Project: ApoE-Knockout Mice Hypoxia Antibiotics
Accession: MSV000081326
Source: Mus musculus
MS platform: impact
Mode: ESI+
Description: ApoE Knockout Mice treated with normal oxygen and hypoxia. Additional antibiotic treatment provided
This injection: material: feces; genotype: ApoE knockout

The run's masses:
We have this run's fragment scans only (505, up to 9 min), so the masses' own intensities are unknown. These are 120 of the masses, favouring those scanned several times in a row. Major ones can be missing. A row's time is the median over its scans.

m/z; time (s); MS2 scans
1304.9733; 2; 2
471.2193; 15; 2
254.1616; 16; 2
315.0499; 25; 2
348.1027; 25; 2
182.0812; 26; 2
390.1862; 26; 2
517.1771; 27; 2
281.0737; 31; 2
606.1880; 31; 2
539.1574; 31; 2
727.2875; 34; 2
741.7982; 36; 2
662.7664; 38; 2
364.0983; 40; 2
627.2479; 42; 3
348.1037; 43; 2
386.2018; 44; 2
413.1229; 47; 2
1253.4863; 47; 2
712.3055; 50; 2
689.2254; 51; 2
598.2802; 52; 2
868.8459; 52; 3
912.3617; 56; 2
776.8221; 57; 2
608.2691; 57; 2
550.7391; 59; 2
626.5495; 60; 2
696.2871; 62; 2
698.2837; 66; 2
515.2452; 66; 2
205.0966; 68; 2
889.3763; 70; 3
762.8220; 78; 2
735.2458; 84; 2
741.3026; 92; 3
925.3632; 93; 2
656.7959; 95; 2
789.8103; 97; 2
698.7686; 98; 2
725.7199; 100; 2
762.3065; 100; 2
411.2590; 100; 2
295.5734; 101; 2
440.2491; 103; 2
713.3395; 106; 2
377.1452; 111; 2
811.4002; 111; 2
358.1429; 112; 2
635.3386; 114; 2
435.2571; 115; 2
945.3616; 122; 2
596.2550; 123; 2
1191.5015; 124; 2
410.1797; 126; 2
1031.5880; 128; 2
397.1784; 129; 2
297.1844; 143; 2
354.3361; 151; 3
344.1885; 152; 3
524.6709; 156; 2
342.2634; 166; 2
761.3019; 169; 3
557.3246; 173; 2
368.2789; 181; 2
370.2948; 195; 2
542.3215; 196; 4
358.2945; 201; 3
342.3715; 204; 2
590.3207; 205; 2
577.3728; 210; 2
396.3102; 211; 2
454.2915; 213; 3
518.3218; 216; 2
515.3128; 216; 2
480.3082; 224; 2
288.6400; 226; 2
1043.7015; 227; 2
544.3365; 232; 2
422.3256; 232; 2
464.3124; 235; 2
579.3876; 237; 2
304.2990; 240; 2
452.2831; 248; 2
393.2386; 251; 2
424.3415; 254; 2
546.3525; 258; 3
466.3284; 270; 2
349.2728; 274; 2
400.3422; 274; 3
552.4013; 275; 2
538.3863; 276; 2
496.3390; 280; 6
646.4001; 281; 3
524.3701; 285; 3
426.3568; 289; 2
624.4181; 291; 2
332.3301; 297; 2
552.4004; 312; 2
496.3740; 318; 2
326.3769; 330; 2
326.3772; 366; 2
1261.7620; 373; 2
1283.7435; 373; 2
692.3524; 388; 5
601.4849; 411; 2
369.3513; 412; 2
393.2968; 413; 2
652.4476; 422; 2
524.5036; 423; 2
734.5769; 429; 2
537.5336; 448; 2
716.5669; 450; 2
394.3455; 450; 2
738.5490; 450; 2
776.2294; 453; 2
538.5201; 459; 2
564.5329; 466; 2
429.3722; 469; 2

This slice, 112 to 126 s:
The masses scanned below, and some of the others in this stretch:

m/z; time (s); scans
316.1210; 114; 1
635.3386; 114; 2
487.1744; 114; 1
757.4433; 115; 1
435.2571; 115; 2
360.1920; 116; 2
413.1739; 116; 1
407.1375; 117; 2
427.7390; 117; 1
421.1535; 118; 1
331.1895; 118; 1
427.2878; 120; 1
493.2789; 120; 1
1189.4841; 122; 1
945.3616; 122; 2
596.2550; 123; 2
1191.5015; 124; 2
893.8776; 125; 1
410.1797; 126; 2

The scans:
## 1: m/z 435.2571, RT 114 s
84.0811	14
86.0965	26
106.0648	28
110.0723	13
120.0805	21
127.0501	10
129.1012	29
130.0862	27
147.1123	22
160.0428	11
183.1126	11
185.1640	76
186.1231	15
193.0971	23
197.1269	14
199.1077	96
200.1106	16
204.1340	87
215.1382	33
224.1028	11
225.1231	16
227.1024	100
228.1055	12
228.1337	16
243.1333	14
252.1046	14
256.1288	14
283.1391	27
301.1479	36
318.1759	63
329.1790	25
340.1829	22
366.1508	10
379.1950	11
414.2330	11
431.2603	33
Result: Losses from the precursor: C4H8 to 379.1950. Fragments with one fitting formula: 147.1123 C6H15N2O2+, 130.0862 C6H12NO2+, 127.0501 C5H7N2O2+, 120.0805 C8H10N+, 106.0648 C7H8N+, 86.0965 C5H12N+, 84.0811 C5H10N+.

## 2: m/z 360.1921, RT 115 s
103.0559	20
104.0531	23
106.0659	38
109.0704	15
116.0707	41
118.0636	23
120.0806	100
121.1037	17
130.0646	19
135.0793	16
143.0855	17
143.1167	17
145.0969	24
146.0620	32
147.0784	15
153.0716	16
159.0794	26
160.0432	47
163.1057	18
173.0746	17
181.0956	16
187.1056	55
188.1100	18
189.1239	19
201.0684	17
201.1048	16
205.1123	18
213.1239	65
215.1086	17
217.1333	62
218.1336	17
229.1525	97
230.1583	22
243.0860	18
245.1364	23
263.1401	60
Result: Tentative composition C19H26N3O4+. A better scan would help confirm this.

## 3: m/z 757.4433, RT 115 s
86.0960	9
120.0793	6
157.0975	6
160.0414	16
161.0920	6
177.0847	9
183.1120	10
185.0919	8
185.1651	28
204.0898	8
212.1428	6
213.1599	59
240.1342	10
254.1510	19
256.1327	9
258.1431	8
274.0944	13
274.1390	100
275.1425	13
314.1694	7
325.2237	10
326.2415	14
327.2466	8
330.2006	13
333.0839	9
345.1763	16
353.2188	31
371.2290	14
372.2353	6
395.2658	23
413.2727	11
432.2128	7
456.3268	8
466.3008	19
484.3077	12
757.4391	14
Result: Fragments with one fitting formula: 161.0920 C6H13N2O3+, 86.0960 C5H12N+.

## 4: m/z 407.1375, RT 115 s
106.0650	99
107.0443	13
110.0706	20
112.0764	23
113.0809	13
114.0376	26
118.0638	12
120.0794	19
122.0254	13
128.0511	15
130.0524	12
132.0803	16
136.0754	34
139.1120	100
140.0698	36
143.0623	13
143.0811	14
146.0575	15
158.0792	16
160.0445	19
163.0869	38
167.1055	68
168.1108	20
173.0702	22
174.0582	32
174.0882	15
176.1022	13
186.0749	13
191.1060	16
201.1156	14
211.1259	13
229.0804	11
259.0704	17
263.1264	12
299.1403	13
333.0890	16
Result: Tentatively CC1(C)SC2C(NC(=O)C(NC(=O)CN)c3ccccc3)C(=O)N2C1C(=O)O or a related isomer (C18H22N4O5S, [M+H]+).
Peak formulas, by exact mass: 333.0890 C16H17N2O4S+ (loss of C2H6N2O); 259.0704 C13H11N2O4+; 211.1259 C11H19N2S+; 201.1156 C8H17N4S+; 191.1060 C12H15O2+; 176.1022 C6H14N3O3+; 174.0582 C7H12NO2S+; 173.0702 C10H9N2O+; 167.1055 C10H15O2+; 163.0869 C9H11N2O+; 143.0811 C6H11N2O2+; 140.0698 C7H10NO2+; 139.1120 C9H15O+; 136.0754 C8H10NO+; 132.0803 C9H10N+; 130.0524 C8H6N2+•; 114.0376 C5H8NS+; 112.0764 C6H10NO+; 110.0706 C5H8N3+; 107.0443 C2H7N2O3+; 106.0650 C7H8N+
Ranked candidates for C18H22N4O5S [M+H]+: CC1(C)SC2C(NC(=O)C(NC(=O)CN)c3ccccc3)C(=O)N2C1C(=O)O 0.35; CNC(=O)NC(C(=O)NC1C(=O)N2C1SC(C)(C)C2C(=O)O)c1ccccc1 0.10; CC1(C)SC2C(NC(=O)C(N)c3ccccc3)C(=O)N2C1C(=O)NCC(=O)O (in silico) 0.03; something else 0.52

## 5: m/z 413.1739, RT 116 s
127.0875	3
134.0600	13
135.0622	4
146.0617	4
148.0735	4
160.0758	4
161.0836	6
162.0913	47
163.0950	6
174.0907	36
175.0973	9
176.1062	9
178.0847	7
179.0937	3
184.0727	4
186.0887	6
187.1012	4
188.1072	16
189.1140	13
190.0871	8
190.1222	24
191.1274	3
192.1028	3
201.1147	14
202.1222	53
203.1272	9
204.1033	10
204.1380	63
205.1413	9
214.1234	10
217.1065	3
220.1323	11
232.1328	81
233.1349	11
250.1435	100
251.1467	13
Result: Tentative composition C19H29N2O6S+. A better scan would help confirm this.
Peak formulas, by exact mass: 250.1435 C14H20NO3+; 232.1328 C14H18NO2+; 220.1323 C13H18NO2+; 204.1380 C13H18NO+; 202.1222 C13H16NO+; 201.1147 C13H15NO+•; 190.1222 C12H16NO+; 189.1140 C12H15NO+•; 188.1072 C12H14NO+; 176.1062 C11H14NO+; 174.0907 C11H12NO+; 162.0913 C10H12NO+; 160.0758 C10H10NO+; 134.0600 C8H8NO+

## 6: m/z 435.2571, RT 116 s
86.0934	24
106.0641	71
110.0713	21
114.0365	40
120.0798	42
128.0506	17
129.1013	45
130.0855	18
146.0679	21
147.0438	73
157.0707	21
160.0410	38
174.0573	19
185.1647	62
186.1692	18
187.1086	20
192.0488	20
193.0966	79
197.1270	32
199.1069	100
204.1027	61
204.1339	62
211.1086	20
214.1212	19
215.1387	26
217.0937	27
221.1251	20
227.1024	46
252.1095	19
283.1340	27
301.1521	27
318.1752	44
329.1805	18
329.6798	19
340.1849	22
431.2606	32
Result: Fragments with one fitting formula: 110.0713 C5H8N3+.

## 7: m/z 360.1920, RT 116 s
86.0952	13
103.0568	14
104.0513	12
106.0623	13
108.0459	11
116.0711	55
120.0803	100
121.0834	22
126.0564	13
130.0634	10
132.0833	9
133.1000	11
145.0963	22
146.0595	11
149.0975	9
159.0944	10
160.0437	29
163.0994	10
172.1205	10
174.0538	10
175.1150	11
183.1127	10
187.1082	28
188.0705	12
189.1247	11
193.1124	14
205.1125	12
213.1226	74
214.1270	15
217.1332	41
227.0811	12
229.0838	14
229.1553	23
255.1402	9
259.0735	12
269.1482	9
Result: Tentative composition C19H26N3O4+.
Peak formulas, by exact mass: 269.1482 C13H21N2O4+ (loss of C6H5N); 229.1553 C11H21N2O3+; 229.0838 C12H11N3O2+•; 227.0811 C13H11N2O2+; 217.1332 C13H17N2O+; 213.1226 C10H17N2O3+; 188.0705 C11H10NO2+; 187.1082 C8H15N2O3+; 183.1127 C9H15N2O2+; 174.0538 C10H8NO2+; 163.0994 C10H13NO+•; 146.0595 C9H8NO+; 145.0963 C6H13N2O2+; 133.1000 C10H13+; 120.0803 C8H10N+; 116.0711 C5H10NO2+
Ranked candidates for C19H25N3O4 [M+H]+: Phe-Pro-Pro, NC(Cc1ccccc1)C(=O)N1CCCC1C(=O)N1CCCC1C(=O)O 0.28; Pro-Phe-Pro, O=C(NC(Cc1ccccc1)C(=O)N1CCCC1C(=O)O)C1CCCN1 0.06; something else 0.66

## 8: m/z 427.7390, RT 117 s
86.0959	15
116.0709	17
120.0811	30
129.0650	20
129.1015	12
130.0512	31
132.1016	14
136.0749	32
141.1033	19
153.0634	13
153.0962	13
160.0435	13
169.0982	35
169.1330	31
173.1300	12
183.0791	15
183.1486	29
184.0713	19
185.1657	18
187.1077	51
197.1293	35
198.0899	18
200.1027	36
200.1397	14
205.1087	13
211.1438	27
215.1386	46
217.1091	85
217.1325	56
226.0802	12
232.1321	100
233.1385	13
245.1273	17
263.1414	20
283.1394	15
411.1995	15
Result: Fragments with one fitting formula: 169.1330 C9H17N2O+, 132.1016 C6H14NO2+, 129.0650 C5H9N2O2+, 120.0811 C8H10N+, 116.0709 C5H10NO2+, 86.0959 C5H12N+.

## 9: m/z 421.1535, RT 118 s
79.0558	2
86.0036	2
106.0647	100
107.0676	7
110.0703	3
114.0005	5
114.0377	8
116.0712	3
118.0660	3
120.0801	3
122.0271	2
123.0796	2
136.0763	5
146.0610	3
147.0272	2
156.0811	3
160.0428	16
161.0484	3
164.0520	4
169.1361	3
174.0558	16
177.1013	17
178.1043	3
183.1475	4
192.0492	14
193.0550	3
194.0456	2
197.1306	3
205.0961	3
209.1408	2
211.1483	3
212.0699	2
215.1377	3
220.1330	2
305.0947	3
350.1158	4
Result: Tentatively CC(N)C(=O)NC(C(=O)NC1C(=O)N2C1SC(C)(C)C2C(=O)O)c1ccccc1 or a related isomer (C19H24N4O5S, [M+H]+). Likely class: Peptidomimetics.
Peak formulas, by exact mass: 177.1013 C10H13N2O+; 164.0520 C9H10NS+; 160.0428 C6H10NO2S+; 136.0763 C8H10NO+; 114.0377 C5H8NS+; 114.0005 C4H4NOS+; 106.0647 C7H8N+

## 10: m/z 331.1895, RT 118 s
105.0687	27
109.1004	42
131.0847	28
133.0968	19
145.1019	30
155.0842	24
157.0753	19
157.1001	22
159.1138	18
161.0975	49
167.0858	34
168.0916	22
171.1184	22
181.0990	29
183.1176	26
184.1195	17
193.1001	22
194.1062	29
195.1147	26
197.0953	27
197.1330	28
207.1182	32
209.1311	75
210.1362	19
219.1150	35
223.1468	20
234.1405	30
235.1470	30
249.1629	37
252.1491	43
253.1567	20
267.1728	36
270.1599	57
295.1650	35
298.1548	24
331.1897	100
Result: Ion formula C20H27O4+; adduct and structure open.

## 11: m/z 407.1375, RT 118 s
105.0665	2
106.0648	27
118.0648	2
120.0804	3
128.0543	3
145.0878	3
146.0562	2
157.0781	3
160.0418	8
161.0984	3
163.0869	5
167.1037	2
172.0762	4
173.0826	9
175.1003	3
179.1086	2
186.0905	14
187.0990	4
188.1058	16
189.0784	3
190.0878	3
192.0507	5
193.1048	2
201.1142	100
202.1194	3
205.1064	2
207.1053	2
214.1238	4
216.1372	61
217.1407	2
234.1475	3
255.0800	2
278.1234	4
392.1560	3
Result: C18H23N4O5S+; most likely C18H22N4O5S as [M+H]+. No structure assigned. A better scan would help confirm this.
Peak formulas, by exact mass: 216.1372 C14H18NO+; 201.1142 C13H15NO+•; 188.1058 C12H14NO+; 186.0905 C12H12NO+; 173.0826 C9H9N4+; 172.0762 C11H10NO+; 163.0869 C9H11N2O+; 160.0418 C6H10NO2S+; 106.0648 C7H8N+
Ranked candidates for C18H22N4O5S [M+H]+: CNC(=O)NC(C(=O)NC1C(=O)N2C1SC(C)(C)C2C(=O)O)c1ccccc1 0.17; CC1(C)SC2C(NC(=O)C(NC(=O)CN)c3ccccc3)C(=O)N2C1C(=O)O 0.13; something else 0.70

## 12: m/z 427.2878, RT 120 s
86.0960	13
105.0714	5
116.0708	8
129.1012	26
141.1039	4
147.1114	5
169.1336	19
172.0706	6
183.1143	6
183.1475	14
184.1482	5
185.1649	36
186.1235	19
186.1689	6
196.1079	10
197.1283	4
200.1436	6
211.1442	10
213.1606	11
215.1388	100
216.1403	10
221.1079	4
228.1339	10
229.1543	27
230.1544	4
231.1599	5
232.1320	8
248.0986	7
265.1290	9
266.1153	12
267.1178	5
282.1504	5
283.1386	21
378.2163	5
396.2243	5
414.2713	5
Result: Fragments with one fitting formula: 169.1336 C9H17N2O+, 116.0708 C5H10NO2+, 86.0960 C5H12N+.

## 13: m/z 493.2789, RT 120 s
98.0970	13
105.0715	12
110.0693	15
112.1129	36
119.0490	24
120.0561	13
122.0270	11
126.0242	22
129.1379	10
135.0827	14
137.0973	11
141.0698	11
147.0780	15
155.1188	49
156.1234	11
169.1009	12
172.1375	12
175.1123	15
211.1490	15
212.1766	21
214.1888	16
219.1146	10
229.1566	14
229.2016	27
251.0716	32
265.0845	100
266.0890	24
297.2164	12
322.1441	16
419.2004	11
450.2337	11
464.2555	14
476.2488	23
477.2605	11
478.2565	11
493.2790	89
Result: C28H37N4O4+; most likely C28H36N4O4 as [M+H]+. No structure assigned. A better scan would help confirm this.
Peak formulas, by exact mass: 493.2790 precursor; 478.2565 C27H34N4O4+•; 477.2605 C28H35N3O4+•; 464.2555 C27H34N3O4+ (loss of CH3N); 322.1441 C20H20NO3+; 297.2164 C16H29N2O3+; 229.2016 C11H25N4O+; 229.1566 C14H19N3+•; 175.1123 C12H15O+; 169.1009 C13H13+; 147.0780 C8H9N3+•; 141.0698 C11H9+; 129.1379 C7H17N2+; 120.0561 C6H6N3+; 119.0490 C8H7O+; 112.1129 C7H14N+; 98.0970 C6H12N+
Ranked candidates for C28H36N4O4 [M+H]+: O=C1C2c3cc(ccc3OC2c2ccc(O)cc2)C2CC(O)=NCCCN1CCCCNCCCN2 0.22; O=C1CC2NCCCNCCCCN(CCCN1)C(=O)C=Cc1ccc(O)c(c1)Oc1ccc2cc1 0.12; O=C1CC2NCCCNCCCCN(CCCN1)C(=O)C1c3c(cccc32)OC1c1ccc(O)cc1 0.12; something else 0.54

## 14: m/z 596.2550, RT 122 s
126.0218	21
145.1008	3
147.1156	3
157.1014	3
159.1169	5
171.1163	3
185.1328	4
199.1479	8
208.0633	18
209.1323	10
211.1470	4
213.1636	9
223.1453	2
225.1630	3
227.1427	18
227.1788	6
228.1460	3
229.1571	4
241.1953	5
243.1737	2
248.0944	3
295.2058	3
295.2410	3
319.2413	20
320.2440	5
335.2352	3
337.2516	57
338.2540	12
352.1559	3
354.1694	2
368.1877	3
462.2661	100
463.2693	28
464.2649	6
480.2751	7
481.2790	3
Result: Ion formula C26H46NO10S2+; adduct and structure open.

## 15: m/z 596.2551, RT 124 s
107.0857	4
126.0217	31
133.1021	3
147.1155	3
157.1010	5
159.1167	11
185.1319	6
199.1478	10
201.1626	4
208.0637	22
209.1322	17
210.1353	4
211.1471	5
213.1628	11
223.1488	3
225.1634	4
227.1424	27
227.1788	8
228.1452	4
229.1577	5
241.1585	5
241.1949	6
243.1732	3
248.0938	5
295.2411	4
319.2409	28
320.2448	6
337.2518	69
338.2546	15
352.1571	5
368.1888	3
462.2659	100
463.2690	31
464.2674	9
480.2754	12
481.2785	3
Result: Ion formula C26H46NO10S2+; adduct and structure open. Likely class: Steroids and steroid derivatives.
Peak formulas, by exact mass: 464.2674 C22H42NO7S+; 352.1571 C18H26NO4S+; 337.2518 C24H33O+; 319.2409 C24H31+; 248.0938 C10H18NO4S+; 241.1949 C18H25+; 241.1585 C17H21O+; 229.1577 C16H21O+; 227.1788 C17H23+; 227.1424 C16H19O+; 225.1634 C17H21+; 213.1628 C16H21+; 211.1471 C16H19+; 209.1322 C16H17+; 208.0637 C7H14NO4S+; 199.1478 C15H19+; 185.1319 C14H17+; 159.1167 C12H15+; 157.1010 C12H13+; 126.0217 C2H8NO3S+

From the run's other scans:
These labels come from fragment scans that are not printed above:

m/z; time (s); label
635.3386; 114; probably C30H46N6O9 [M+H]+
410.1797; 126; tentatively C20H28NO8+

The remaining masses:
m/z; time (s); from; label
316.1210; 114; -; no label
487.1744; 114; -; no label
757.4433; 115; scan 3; no label
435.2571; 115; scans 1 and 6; no label
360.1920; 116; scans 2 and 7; tentatively C19H26N3O4+
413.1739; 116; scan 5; tentatively C19H29N2O6S+
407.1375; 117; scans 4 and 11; tentatively CC1(C)SC2C(NC(=O)C(NC(=O)CN)c3ccccc3)C(=O)N2C1C(=O)O or an isomer, C18H22N4O5S [M+H]+
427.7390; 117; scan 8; no label
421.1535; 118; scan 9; tentatively CC(N)C(=O)NC(C(=O)NC1C(=O)N2C1SC(C)(C)C2C(=O)O)c1ccccc1 or an isomer, C19H24N4O5S [M+H]+
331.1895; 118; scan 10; probably C20H27O4+
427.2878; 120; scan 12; no label
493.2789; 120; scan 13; probably C28H36N4O4 [M+H]+
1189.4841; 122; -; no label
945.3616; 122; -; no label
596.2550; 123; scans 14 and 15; probably C26H46NO10S2+
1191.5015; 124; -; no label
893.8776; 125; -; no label